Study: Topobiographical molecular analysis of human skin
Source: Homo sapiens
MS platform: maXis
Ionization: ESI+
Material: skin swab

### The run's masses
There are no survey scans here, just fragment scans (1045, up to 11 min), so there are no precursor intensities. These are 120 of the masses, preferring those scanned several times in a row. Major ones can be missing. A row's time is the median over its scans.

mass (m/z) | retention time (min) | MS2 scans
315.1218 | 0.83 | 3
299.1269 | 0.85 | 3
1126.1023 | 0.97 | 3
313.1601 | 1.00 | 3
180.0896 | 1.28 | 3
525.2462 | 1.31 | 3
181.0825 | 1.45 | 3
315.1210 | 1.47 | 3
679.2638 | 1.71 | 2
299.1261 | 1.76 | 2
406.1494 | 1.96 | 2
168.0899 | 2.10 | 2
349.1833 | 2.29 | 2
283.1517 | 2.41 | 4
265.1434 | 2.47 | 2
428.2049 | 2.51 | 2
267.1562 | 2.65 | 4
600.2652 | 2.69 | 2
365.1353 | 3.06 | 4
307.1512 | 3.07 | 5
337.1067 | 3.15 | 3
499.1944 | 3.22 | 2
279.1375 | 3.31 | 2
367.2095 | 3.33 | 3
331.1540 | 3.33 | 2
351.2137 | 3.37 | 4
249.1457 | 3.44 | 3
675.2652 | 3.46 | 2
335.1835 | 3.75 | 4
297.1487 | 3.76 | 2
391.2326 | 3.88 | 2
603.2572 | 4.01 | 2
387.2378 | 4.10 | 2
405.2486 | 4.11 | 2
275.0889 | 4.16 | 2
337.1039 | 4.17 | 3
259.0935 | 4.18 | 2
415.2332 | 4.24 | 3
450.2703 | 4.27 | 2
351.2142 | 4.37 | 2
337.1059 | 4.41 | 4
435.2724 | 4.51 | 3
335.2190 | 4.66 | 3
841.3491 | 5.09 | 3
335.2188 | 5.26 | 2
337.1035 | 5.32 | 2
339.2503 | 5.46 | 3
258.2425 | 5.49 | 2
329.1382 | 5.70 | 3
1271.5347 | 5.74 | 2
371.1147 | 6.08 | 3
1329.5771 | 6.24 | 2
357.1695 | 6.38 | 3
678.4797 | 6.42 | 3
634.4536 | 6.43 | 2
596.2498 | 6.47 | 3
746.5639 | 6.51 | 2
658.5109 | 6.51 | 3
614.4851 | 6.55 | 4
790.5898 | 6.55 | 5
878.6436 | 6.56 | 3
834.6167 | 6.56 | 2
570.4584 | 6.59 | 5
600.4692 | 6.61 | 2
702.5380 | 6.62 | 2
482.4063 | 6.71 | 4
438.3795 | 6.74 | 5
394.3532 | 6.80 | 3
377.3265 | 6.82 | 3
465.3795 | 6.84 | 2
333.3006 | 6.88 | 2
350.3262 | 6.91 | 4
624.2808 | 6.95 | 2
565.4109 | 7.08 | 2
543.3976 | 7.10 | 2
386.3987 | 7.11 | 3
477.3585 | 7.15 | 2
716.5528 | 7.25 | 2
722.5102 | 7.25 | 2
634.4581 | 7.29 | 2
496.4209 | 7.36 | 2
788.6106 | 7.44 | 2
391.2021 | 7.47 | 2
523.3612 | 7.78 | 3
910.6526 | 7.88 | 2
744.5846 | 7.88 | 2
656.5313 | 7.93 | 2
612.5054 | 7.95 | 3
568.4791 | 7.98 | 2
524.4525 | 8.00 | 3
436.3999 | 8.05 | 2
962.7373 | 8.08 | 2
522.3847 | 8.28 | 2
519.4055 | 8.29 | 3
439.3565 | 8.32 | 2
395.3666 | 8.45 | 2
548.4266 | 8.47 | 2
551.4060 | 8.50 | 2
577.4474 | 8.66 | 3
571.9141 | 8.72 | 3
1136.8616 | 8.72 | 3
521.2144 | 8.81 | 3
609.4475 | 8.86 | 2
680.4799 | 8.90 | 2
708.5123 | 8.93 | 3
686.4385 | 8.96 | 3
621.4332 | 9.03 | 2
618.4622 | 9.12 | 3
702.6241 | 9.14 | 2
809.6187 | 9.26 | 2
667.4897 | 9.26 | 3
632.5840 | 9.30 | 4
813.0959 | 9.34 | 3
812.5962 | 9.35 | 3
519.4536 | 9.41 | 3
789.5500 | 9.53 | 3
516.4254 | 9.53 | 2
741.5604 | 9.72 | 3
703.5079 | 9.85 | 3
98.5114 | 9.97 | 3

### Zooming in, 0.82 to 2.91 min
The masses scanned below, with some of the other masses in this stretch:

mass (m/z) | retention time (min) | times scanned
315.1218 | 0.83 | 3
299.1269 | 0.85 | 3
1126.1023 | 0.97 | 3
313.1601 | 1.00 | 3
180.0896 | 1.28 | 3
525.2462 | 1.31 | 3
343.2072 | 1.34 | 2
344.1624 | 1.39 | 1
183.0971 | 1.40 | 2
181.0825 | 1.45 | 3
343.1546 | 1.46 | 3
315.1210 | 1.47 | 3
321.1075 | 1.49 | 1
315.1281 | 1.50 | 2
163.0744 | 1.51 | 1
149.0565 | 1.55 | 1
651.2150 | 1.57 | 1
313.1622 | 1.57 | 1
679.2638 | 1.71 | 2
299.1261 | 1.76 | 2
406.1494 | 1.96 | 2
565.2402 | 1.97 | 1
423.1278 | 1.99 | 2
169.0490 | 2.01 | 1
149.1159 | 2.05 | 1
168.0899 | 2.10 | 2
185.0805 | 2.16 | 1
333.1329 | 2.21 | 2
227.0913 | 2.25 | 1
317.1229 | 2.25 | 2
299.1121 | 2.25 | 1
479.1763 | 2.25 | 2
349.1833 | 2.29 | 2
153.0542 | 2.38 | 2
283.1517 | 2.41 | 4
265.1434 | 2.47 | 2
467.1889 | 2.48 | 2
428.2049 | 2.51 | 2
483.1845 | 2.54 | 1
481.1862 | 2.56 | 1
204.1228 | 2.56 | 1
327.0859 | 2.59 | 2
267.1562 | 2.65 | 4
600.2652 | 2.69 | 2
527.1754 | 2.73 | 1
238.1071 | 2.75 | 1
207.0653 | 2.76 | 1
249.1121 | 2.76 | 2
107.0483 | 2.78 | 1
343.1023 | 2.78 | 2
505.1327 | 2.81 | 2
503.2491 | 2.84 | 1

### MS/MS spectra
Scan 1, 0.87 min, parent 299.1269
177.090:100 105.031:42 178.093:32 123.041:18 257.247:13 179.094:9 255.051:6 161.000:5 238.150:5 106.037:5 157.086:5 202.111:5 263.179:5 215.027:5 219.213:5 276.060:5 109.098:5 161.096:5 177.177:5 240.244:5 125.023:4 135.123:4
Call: Ion C18H19O4+, likely [M+H]+ of C18H18O4; structure open. Likely class: Benzene and substituted derivatives. A better scan would help confirm this.
Annotated peaks:
- 105.031 = C7H5O+
- 125.023 = C6H5O3+
- 157.086 = C8H13O3+
- 161.096 = C11H13O+
- 177.090 = C11H13O2+
Candidates for C18H18O4 [M+H]+, with the chance of each:
- 4-benzoyloxybutyl benzoate, O=C(OCCCCOC(=O)c1ccccc1)c1ccccc1: 0.15
- 3-benzoyloxybutyl benzoate, CC(CCOC(=O)c1ccccc1)OC(=O)c1ccccc1: 0.08
- 3-benzoyloxybutan-2-yl benzoate, CC(OC(=O)c1ccccc1)C(C)OC(=O)c1ccccc1: 0.04
- 2-benzoyloxybutyl benzoate, CCC(COC(=O)c1ccccc1)OC(=O)c1ccccc1: 0.04
- none of these: 0.69

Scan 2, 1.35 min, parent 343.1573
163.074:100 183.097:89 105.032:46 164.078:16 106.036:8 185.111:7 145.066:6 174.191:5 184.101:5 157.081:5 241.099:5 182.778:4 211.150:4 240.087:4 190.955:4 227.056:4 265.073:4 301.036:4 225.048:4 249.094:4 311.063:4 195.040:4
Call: [M+H]+ of C20H22O5; best candidate, uncertain: Di(propylene glycol) dibenzoate, CC(COCC(C)OC(=O)c1ccccc1)OC(=O)c1ccccc1. Likely class: Benzene and substituted derivatives.
Annotated peaks:
- 105.032 = C7H5O+
- 145.066 = C10H9O+
- 163.074 = C10H11O2+
- 241.099 = C19H13+
Candidates for C20H22O5 [M+H]+, with the chance of each:
- Di(propylene glycol) dibenzoate, CC(COCC(C)OC(=O)c1ccccc1)OC(=O)c1ccccc1: 0.55
- 2-(2-benzoyloxypropoxy)propyl benzoate, CC(COC(=O)c1ccccc1)OCC(C)OC(=O)c1ccccc1: 0.20
- 3-(3-benzoyloxypropoxy)propyl benzoate, O=C(OCCCOCCCOC(=O)c1ccccc1)c1ccccc1: 0.06
- 2-(1-benzoyloxypropan-2-yloxy)propyl benzoate, CC(COC(=O)c1ccccc1)OC(C)COC(=O)c1ccccc1: 0.06
- none of these: 0.13

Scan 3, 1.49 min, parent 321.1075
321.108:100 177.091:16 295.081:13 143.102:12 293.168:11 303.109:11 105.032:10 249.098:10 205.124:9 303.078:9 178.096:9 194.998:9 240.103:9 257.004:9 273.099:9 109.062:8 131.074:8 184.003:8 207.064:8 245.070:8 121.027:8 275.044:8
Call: Tentative composition C18H18NaO4+. This ion alone may not settle the call.

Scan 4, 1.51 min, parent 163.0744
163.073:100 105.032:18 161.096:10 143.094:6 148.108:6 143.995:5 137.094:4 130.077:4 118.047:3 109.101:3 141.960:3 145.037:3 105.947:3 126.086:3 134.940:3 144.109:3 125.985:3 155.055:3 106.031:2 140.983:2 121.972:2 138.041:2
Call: Tentative composition C10H11O2+. A better scan would help confirm this.

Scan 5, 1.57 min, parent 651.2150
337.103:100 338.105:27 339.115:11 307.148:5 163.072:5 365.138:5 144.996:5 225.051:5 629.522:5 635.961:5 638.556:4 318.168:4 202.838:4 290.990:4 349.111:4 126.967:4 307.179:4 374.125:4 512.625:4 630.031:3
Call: Composition C36H36NaO10+; not identified further.
Annotated peaks:
- 163.072 = C8H12NaO2+
- 225.051 = C12H10NaO3+

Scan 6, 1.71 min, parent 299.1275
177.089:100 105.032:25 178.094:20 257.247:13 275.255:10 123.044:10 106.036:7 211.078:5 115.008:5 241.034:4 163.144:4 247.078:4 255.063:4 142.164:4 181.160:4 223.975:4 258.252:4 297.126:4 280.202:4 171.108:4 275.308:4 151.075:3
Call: Ion C18H19O4+, likely [M+H]+ of C18H18O4; structure open. Likely class: Benzene and substituted derivatives. A better scan would help confirm this.
Annotated peaks:
- 105.032 = C7H5O+
- 123.044 = C7H7O2+
- 177.089 = C11H13O2+
- 255.063 = C15H11O4+ (loss of C3H8)
Candidates for C18H18O4 [M+H]+, with the chance of each:
- 4-benzoyloxybutyl benzoate, O=C(OCCCCOC(=O)c1ccccc1)c1ccccc1: 0.14
- 3-benzoyloxybutyl benzoate, CC(CCOC(=O)c1ccccc1)OC(=O)c1ccccc1: 0.07
- 3-benzoyloxybutan-2-yl benzoate, CC(OC(=O)c1ccccc1)C(C)OC(=O)c1ccccc1: 0.04
- 2-benzoyloxybutyl benzoate, CCC(COC(=O)c1ccccc1)OC(=O)c1ccccc1: 0.04
- none of these: 0.71

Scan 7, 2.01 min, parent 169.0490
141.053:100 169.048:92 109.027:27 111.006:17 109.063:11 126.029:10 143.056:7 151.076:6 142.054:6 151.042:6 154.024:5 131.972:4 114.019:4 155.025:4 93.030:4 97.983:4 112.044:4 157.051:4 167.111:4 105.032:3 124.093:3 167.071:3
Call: Composition C8H9O4+; not identified further.
Annotated peaks:
- 109.027 = C6H5O2+ (loss of C2H4O2)
- 111.006 = C5H3O3+ (loss of C3H6O)
- 141.053 = C7H9O3+ (loss of CO)
- 169.048 = precursor
Candidates for C8H8O4 [M+H]+, with the chance of each:
- 2,6-Dimethoxyquinone, COC1=CC(=O)C=C(OC)C1=O: 0.07
- (2-hydroxy-4-methoxyphenyl) formate, COc1ccc(OC=O)c(O)c1: 0.06
- (2-hydroxy-3-methoxyphenyl) formate, COc1cccc(OC=O)c1O: 0.05
- none of these: 0.82

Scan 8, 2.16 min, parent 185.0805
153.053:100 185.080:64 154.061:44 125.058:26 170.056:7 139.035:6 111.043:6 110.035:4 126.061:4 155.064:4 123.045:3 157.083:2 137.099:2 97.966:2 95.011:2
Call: Composition C9H13O4+; not identified further. Likely class: Phenols. May be an in-source fragment.
Annotated peaks:
- 111.043 = C6H7O2+ (loss of C3H6O2)
- 125.058 = C7H9O2+ (loss of C2H4O2)
- 153.053 = C8H9O3+ (loss of CH4O)
- 185.080 = precursor

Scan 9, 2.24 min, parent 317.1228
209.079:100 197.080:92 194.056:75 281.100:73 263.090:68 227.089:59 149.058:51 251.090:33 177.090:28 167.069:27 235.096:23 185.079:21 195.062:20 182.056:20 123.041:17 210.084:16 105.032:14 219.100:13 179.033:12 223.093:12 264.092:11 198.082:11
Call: Composition C14H21O8+; not identified further. May be an in-source fragment.
Annotated peaks:
- 105.032 = C7H5O+
- 123.041 = C7H7O2+
- 149.058 = C9H9O2+
- 167.069 = C9H11O3+
- 177.090 = C11H13O2+
- 185.079 = C9H13O4+
- 197.080 = C10H13O4+
- 209.079 = C11H13O4+
- 219.100 = C13H15O3+
- 223.093 = C12H15O4+ (loss of C2H6O4)
- 227.089 = C11H15O5+ (loss of C3H6O3)
- 235.096 = C13H15O4+
- 251.090 = C13H15O5+
- 263.090 = C14H15O5+ (loss of 3 H2O)
- 281.100 = C14H17O6+ (loss of 2 H2O)

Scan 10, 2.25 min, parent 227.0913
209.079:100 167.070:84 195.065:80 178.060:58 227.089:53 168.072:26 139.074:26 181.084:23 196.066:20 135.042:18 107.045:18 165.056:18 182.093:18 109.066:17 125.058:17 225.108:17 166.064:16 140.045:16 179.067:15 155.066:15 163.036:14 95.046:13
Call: Composition C11H15O5+; not identified further. May be an in-source fragment.
Annotated peaks:
- 109.066 = C7H9O+
- 125.058 = C7H9O2+
- 135.042 = C8H7O2+ (loss of C3H8O3)
- 139.074 = C8H11O2+ (loss of C3H4O3)
- 167.070 = C9H11O3+ (loss of C2H4O2)
- 181.084 = C10H13O3+ (loss of CH2O2)
- 195.065 = C10H11O4+ (loss of CH4O)
- 209.079 = C11H13O4+ (loss of H2O)
- 227.089 = precursor

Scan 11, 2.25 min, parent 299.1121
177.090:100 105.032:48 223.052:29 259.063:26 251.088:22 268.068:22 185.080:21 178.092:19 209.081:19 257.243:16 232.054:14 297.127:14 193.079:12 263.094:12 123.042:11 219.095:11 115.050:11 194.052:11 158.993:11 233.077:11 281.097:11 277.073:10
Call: Tentative composition C14H19O7+. This ion alone may not settle the call.
Annotated peaks:
- 105.032 = C7H5O+
- 123.042 = C7H7O2+
- 158.993 = C5H3O6+
- 177.090 = C11H13O2+
- 185.080 = C9H13O4+
- 209.081 = C11H13O4+ (loss of C3H6O3)
- 251.088 = C13H15O5+ (loss of CH4O2)
- 281.097 = C14H17O6+ (loss of H2O)

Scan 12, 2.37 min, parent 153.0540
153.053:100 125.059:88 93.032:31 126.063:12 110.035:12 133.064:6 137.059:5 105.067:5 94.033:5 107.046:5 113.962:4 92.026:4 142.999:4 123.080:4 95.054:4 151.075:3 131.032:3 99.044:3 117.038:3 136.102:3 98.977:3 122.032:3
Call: Composition C8H9O3+; not identified further.
Annotated peaks:
- 93.032 = C6H5O+ (loss of C2H4O2)
- 125.059 = C7H9O2+ (loss of CO)
- 153.053 = precursor
Candidates for C8H8O3 [M+H]+, with the chance of each:
- Vanillin, COc1cc(C=O)ccc1O: 0.07
- (5-hydroxy-2-methylphenyl) formate, Cc1ccc(O)cc1OC=O: 0.03
- none of these: 0.90

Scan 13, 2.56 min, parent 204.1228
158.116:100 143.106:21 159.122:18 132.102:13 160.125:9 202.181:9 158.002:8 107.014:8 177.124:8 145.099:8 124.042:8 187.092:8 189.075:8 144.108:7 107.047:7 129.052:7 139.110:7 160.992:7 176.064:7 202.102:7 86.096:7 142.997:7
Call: Composition C9H18NO4+; not identified further.
Annotated peaks:
- 86.096 = C5H12N+
- 107.047 = C7H7O+
- 132.102 = C6H14NO2+ (loss of C3H4O2)
- 143.106 = C8H15O2+ (loss of CH3NO2)
- 158.116 = C8H16NO2+ (loss of CH2O2)

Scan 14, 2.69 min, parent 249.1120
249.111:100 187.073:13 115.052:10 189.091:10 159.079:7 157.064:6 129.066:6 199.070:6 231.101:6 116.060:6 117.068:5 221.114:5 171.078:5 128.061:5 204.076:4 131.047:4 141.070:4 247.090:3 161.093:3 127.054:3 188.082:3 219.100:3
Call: Composition C14H17O4+; not identified further. May be an in-source fragment.
Annotated peaks:
- 115.052 = C9H7+
- 117.068 = C9H9+
- 127.054 = C10H7+
- 131.047 = C9H7O+
- 141.070 = C11H9+
- 157.064 = C11H9O+ (loss of C3H8O3)
- 159.079 = C11H11O+ (loss of C3H6O3)
- 171.078 = C12H11O+ (loss of C2H6O3)
- 187.073 = C12H11O2+ (loss of C2H6O2)
- 189.091 = C12H13O2+ (loss of C2H4O2)
- 219.100 = C13H15O3+ (loss of CH2O)
- 221.114 = C13H17O3+ (loss of CO)
- 231.101 = C14H15O3+ (loss of H2O)
- 249.111 = precursor

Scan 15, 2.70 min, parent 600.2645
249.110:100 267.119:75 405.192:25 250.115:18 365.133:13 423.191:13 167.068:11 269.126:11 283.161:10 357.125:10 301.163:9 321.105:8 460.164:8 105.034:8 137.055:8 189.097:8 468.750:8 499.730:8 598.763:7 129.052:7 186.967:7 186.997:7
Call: [M+NH4]+ of C28H38O13; a weak lead is Lyoniresinol 9'-glucoside, COc1cc(C2c3c(cc(OC)c(O)c3OC)CC(CO)C2COC2OC(CO)C(O)C(O)C2O)cc(OC)c1O or something close to it. Likely class: Lignan glycosides.
Annotated peaks:
- 105.034 = C7H5O+
- 167.068 = C9H11O3+
- 249.110 = C14H17O4+
- 267.119 = C14H19O5+
- 301.163 = C15H25O6+
Candidates for C28H38O13 [M+NH4]+, with the chance of each:
- Lyoniresinol 9'-glucoside, COc1cc(C2c3c(cc(OC)c(O)c3OC)CC(CO)C2COC2OC(CO)C(O)C(O)C2O)cc(OC)c1O: 0.35
- 5,5'-Dimethoxylariciresinol 4-O-glucoside, COc1cc(CC2COC(c3cc(OC)c(OC4OC(CO)C(O)C(O)C4O)c(OC)c3)C2CO)cc(OC)c1O: 0.07
- Lyoniresinol 9-glucoside, COc1cc(C2c3c(cc(OC)c(O)c3OC)CC(COC3OC(CO)C(O)C(O)C3O)C2CO)cc(OC)c1O: 0.04
- COc1cc(C2c3c(cc(OC)c(OC)c3O)CC(COC3OC(CO)C(O)C(O)C3O)C2CO)cc(O)c1OC: 0.04
- none of these: 0.50

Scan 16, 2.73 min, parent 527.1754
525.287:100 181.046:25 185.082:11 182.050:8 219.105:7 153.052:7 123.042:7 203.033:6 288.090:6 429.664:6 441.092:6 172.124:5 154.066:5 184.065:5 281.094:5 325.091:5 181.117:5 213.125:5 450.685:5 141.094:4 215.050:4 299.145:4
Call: Tentative composition C24H31O13+. A better scan would help confirm this. Much of the strong signal is not assigned to this ion.

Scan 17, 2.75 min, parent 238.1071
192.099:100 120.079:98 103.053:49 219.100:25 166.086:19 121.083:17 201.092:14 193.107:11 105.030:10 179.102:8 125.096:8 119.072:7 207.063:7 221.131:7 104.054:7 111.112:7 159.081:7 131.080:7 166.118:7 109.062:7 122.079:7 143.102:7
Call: [M+H]+ of C12H15NO4; a weak lead is N-lactoyl-phenylalanine, CC(O)C(=O)NC(Cc1ccccc1)C(=O)O or something close to it.
Annotated peaks:
- 103.053 = C8H7+
- 120.079 = C8H10N+
- 122.079 = C4H12NO3+
- 125.096 = C8H13O+
- 159.081 = C11H11O+ (loss of CH5NO3)
- 166.086 = C9H12NO2+ (loss of C3H4O2)
- 192.099 = C11H14NO2+ (loss of CH2O2)
- 207.063 = C11H11O4+ (loss of CH5N)
Candidates for C12H15NO4 [M+H]+, with the chance of each:
- N-lactoyl-phenylalanine, CC(O)C(=O)NC(Cc1ccccc1)C(=O)O: 0.43
- 2-[(2-methoxyacetyl)amino]-3-phenylpropanoic acid, COCC(=O)NC(Cc1ccccc1)C(=O)O: 0.08
- 2-(ethoxycarbonylamino)-3-phenylpropanoic acid, CCOC(=O)NC(Cc1ccccc1)C(=O)O: 0.04
- none of these: 0.45

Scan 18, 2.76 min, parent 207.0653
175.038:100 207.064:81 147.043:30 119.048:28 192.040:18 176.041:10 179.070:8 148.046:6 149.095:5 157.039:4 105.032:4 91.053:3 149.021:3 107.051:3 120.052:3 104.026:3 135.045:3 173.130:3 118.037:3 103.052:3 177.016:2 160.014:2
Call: [M+H-H2O]+ of C11H12O5, probably Sinapic acid, COc1cc(C=CC(=O)O)cc(OC)c1O. Likely class: Cinnamic acids and derivatives.
Annotated peaks:
- 119.048 = C8H7O+ (loss of C3H4O3)
- 147.043 = C9H7O2+ coumaroyl acylium
- 175.038 = C10H7O3+ (loss of CH4O)
- 179.070 = C10H11O3+ (loss of CO)
- 207.064 = precursor
Candidates for C11H12O5 [M+H-H2O]+, with the chance of each:
- Sinapic acid, COc1cc(C=CC(=O)O)cc(OC)c1O: 0.81
- none of these: 0.19

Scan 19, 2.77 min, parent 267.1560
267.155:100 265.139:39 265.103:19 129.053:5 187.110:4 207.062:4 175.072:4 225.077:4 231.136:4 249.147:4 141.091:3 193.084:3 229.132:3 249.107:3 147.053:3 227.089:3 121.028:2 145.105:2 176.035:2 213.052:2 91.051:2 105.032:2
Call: Tentative composition C15H23O4+. A better scan would help confirm this.

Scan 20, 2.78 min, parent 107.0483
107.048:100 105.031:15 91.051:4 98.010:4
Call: Tentative composition C7H7O+. May be an in-source fragment.

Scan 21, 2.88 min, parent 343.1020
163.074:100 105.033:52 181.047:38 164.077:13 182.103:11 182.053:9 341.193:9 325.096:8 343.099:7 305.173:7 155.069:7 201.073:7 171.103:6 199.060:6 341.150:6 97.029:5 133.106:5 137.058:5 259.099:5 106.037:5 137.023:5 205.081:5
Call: Ion C15H19O9+, likely [M+H-H2O]+ of C15H20O10; structure open. A better scan would help confirm this.
Annotated peaks:
- 97.029 = C5H5O2+
- 105.033 = C7H5O+
- 137.023 = C7H5O3+
- 137.058 = C8H9O2+
- 155.069 = C8H11O3+
- 163.074 = C10H11O2+
- 181.047 = C9H9O4+
- 199.060 = C9H11O5+
- 201.073 = C9H13O5+
- 343.099 = precursor
Candidates for C15H20O10 [M+H-H2O]+, with the chance of each:
- COc1cc(C(=O)OCC2OC(O)C(O)C(O)C2O)cc(OC)c1O: 0.24
- Benzoic acid + 1O, 2MeO, O-Hex, COc1cc(C(=O)OC2OC(CO)C(O)C(O)C2O)cc(OC)c1O: 0.07
- COc1cc(C(=O)OC2C(O)OC(CO)C(O)C2O)cc(OC)c1O: 0.04
- COc1cc(C(=O)OC2C(O)C(O)OC(CO)C2O)cc(OC)c1O (in silico): 0.03
- none of these: 0.62

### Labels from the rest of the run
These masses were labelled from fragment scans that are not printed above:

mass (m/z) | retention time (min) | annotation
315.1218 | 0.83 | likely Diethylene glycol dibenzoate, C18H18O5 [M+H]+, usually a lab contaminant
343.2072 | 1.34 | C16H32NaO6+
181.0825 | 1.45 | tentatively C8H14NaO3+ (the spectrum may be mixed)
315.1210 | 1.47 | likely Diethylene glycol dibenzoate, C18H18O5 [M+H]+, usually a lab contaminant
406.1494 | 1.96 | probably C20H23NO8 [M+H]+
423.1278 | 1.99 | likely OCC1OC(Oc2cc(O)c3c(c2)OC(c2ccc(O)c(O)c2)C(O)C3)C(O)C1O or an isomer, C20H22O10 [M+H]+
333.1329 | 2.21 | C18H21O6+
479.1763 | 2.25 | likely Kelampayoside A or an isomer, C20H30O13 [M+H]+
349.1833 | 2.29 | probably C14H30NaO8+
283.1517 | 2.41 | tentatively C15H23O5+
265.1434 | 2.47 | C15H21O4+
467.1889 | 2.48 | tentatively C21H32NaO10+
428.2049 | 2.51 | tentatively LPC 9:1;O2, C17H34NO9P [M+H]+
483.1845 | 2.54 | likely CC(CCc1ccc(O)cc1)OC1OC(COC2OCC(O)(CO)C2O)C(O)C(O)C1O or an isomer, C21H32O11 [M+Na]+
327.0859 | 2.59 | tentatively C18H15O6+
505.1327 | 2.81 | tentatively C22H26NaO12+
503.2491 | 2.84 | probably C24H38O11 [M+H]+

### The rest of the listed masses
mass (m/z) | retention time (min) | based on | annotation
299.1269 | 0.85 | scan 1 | probably C18H18O4 [M+H]+
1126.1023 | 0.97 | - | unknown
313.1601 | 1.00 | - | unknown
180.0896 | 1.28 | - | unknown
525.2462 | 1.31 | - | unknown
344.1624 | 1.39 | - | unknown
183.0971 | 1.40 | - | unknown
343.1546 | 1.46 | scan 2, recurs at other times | tentatively Di(propylene glycol) dibenzoate, C20H22O5 [M+H]+, usually a lab contaminant (perhaps background, or a peak's tail)
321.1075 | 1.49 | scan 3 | tentatively C18H18NaO4+
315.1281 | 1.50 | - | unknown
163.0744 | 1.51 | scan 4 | tentatively C10H11O2+
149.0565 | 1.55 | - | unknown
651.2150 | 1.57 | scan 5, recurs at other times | C36H36NaO10+ (perhaps background, or a peak's tail)
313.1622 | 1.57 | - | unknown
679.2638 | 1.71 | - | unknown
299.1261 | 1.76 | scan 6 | probably C18H18O4 [M+H]+
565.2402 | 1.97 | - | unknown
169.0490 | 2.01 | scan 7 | C8H9O4+
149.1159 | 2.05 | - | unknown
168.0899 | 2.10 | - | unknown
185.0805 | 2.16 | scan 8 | C9H13O4+
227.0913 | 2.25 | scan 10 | C11H15O5+
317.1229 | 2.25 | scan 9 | C14H21O8+
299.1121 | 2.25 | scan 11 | tentatively C14H19O7+
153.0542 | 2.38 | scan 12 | C8H9O3+
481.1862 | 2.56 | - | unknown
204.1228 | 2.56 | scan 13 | C9H18NO4+
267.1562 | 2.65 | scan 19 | tentatively C15H23O4+
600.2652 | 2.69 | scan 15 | tentatively Lyoniresinol 9'-glucoside or an isomer, C28H38O13 [M+NH4]+
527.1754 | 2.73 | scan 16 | tentatively C24H31O13+ (the spectrum may be mixed)
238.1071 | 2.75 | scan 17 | tentatively N-lactoyl-phenylalanine or an isomer, C12H15NO4 [M+H]+
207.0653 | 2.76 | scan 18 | likely Sinapic acid, C11H12O5 [M+H-H2O]+
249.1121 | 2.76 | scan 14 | C14H17O4+
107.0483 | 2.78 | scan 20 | tentatively C7H7O+
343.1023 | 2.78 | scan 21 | probably C15H20O10 [M+H-H2O]+